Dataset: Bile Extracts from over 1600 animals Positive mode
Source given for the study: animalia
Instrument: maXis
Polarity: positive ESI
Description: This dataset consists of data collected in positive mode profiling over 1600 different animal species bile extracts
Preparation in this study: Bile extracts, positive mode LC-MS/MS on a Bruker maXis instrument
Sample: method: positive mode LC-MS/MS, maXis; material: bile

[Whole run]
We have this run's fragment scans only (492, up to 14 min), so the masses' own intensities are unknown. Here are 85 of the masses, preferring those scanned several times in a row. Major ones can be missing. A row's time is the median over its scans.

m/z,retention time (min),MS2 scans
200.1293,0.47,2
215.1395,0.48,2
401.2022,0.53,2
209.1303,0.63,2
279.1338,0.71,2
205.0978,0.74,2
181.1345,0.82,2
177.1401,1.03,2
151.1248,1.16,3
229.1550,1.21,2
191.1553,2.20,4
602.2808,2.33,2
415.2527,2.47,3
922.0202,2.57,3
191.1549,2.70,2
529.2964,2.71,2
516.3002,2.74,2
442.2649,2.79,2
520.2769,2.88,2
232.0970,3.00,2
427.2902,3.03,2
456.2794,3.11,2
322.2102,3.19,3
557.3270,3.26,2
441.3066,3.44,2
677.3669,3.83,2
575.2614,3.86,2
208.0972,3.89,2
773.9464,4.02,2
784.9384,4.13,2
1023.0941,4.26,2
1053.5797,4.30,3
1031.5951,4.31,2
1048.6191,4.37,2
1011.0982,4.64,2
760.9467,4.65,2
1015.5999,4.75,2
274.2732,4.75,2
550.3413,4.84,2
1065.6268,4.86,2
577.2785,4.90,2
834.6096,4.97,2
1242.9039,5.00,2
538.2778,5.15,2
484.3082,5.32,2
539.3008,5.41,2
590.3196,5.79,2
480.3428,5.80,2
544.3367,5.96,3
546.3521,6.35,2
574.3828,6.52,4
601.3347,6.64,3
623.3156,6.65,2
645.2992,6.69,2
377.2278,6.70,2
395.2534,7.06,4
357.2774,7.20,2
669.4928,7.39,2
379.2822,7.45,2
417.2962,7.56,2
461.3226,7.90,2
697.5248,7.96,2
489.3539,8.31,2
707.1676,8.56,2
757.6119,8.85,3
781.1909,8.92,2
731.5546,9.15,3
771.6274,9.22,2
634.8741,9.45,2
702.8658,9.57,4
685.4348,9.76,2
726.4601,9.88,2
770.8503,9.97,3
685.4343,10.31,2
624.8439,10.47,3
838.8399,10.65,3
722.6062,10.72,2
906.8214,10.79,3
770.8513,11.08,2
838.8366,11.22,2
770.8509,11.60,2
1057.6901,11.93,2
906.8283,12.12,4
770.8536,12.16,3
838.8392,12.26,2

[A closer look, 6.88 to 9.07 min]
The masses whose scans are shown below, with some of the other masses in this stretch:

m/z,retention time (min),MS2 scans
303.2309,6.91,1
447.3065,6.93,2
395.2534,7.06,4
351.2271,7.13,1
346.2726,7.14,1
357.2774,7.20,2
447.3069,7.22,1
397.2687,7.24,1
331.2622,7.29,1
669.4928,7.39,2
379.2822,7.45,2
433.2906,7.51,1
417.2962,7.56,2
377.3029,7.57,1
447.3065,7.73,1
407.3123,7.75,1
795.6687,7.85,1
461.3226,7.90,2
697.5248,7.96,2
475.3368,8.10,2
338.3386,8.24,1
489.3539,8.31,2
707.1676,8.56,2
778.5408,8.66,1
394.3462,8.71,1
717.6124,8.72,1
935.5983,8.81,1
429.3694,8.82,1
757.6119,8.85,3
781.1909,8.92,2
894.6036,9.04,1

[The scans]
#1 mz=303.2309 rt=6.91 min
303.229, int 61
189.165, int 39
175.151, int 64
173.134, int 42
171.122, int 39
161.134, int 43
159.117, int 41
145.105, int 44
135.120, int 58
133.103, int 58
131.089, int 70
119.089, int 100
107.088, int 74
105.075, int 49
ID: Composition C20H31O2+; not identified further. Some main peaks are unassigned, so the spectrum may be mixed.

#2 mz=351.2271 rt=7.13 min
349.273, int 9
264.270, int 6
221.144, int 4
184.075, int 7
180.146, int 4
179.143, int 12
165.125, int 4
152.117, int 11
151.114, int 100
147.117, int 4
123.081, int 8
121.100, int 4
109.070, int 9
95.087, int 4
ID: A weak lead: FA 22:6, C22H32O2, [M+Na]+. This ion alone may not settle the call. (p = 0.51).
Assigned peaks: 179.143 C12H19O+; 165.125 C9H18NaO+; 151.114 C10H15O+; 123.081 C8H11O+; 95.087 C7H11+

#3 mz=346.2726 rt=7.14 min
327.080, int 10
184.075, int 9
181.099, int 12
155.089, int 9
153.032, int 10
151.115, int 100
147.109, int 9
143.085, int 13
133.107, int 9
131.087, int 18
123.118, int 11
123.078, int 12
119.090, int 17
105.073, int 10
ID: Comes out with scan 2, and the two masses fit one molecule, C22H32O2, as [M+Na]+ there and [M+NH4]+ here. So this ion is probably C22H36NO2+.

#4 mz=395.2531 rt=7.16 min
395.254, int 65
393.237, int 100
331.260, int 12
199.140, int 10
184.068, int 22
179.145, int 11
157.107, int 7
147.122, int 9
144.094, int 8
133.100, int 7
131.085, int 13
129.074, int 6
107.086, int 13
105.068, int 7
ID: Ion formula probably C24H36NaO3+. This ion alone may not settle the call.

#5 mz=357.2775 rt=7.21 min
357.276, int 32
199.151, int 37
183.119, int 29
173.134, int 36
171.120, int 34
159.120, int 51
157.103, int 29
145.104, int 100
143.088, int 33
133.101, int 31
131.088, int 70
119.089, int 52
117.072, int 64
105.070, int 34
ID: Formula: undetermined. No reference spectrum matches.

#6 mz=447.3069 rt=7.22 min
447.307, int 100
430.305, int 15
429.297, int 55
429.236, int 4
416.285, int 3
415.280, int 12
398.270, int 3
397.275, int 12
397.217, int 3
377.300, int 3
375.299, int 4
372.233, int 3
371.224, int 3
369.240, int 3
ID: Mass differences fit H2O to 429.297, CH4O to 415.280. Formula: undetermined. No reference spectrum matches.

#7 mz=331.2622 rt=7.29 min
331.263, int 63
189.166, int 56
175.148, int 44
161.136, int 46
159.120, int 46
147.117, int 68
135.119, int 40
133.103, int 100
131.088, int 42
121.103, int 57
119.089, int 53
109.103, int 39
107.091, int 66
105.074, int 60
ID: Composition C22H35O2+; not identified further. This scan alone may not settle the call. Some main peaks are unassigned, so the spectrum may be mixed.

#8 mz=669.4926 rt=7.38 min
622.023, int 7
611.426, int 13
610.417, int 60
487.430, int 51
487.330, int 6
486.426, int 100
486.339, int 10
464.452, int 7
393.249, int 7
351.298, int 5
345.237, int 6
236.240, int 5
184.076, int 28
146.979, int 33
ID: Likely formula C35H71N2O6P ([M+Na]+, ion C35H71N2NaO6P+). (p = 0.94). Class: Sphingolipids.
Assigned peaks: 610.417 C32H62NNaO6P+ (loss of C3H9N); 486.339 C26H49NO5P+; 236.240 C16H30N+; 184.076 C12H10NO+

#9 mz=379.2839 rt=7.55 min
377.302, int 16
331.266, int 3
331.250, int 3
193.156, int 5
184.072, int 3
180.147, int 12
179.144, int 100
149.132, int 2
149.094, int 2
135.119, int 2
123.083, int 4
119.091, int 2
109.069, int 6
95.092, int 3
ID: Ion formula probably C23H39O4+. (p = 0.52).
Assigned peaks: 179.144 C12H19O+

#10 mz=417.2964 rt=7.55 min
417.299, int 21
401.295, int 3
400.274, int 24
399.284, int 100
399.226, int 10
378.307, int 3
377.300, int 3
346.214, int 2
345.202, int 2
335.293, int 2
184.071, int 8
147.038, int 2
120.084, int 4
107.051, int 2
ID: Ion formula probably C24H42NaO4+. May be an in-source fragment. (p = 0.73).
Assigned peaks: 417.299 C24H42NaO4+ precursor; 399.284 C24H40NaO3+ (loss of H2O)

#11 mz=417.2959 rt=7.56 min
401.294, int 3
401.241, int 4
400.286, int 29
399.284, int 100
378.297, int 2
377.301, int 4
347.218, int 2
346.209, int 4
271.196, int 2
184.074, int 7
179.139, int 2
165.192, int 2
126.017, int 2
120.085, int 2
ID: Ion formula probably C24H42NaO4+. May be an in-source fragment. (p = 0.72).
Assigned peaks: 399.284 C24H40NaO3+ (loss of H2O)

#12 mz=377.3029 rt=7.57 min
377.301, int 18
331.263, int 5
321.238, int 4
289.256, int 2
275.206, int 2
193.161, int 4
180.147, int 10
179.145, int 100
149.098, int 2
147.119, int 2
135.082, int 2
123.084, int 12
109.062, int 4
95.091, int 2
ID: Ion formula probably C24H41O3+. This scan alone may not settle the call. (p = 0.84).
Assigned peaks: 331.263 C22H35O2+ (loss of C2H6O); 179.145 C12H19O+

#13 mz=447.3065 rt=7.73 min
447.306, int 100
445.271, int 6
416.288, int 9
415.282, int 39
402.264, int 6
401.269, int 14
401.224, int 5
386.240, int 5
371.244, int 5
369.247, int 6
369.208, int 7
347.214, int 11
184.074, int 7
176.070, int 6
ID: Mass differences fit CH4O to 415.282, C2H6O to 401.269. Formula: undetermined. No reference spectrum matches.

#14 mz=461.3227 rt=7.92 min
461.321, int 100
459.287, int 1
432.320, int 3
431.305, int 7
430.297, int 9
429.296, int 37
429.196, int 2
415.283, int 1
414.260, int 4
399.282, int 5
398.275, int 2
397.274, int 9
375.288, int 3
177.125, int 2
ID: Mass differences fit CH4O to 429.296. Ranked ion formulas (unconfirmed): C23H45N2O7+, score 0.11. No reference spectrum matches.

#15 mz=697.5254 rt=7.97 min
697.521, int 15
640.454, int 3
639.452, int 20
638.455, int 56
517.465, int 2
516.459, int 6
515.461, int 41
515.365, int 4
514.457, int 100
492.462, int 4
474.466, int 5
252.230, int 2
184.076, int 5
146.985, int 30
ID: Likely formula C37H75N2O6P ([M+Na]+, ion C37H75N2NaO6P+). (p = 0.98). Class: Sphingolipids.
Assigned peaks: 697.521 C37H75N2NaO6P+ precursor; 639.452 C33H65N2NaO6P+ (loss of C4H10); 638.455 C34H66NNaO6P+ (loss of C3H9N); 146.985 C4H4O4P+

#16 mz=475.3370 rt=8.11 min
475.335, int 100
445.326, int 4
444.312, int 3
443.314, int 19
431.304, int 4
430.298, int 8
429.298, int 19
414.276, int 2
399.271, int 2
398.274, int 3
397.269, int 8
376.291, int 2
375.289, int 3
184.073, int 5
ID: Mass differences fit CH2O to 445.326, CH4O to 443.314, C2H6O to 429.298. Ranked ion formulas (unconfirmed): C24H47N2O7+, score 0.14. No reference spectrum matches.

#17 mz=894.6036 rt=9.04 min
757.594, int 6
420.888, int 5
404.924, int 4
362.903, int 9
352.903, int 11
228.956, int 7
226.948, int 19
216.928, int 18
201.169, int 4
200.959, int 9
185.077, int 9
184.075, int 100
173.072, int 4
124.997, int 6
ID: Level 4: C53H85NO8P+.

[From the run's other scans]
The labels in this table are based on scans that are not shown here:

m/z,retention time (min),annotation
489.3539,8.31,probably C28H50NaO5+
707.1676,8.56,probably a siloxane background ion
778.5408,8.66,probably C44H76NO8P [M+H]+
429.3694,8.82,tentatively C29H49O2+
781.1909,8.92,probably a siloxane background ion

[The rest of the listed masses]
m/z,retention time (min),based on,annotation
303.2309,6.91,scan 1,probably C20H31O2+ (the spectrum may be mixed)
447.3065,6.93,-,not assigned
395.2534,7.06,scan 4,tentatively C24H36NaO3+
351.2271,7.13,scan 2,"tentatively FA 22:6, C22H32O2 [M+Na]+"
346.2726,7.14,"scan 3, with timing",probably [M+NH4]+ of the molecule that gives 351.2271 (tentatively FA 22:6)
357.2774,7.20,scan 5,not assigned
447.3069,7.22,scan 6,not assigned
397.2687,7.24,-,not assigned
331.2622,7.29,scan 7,probably C22H35O2+ (the spectrum may be mixed)
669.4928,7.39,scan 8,probably C35H71N2O6P [M+Na]+
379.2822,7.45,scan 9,tentatively C23H39O4+
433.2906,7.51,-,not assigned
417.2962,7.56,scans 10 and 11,tentatively C24H42NaO4+
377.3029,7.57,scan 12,tentatively C24H41O3+
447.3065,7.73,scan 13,not assigned
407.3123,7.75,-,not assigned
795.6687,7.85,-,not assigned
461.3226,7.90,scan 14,not assigned
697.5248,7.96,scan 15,probably C37H75N2O6P [M+Na]+
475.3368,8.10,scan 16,not assigned
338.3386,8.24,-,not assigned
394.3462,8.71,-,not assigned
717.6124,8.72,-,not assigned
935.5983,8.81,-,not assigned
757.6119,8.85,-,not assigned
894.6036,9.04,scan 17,C53H85NO8P+

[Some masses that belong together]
- At 7.13 min, 2 masses probably come from one molecule, tentatively FA 22:6 (C22H32O2): 351.2271 [M+Na]+ and 346.2726 [M+NH4]+.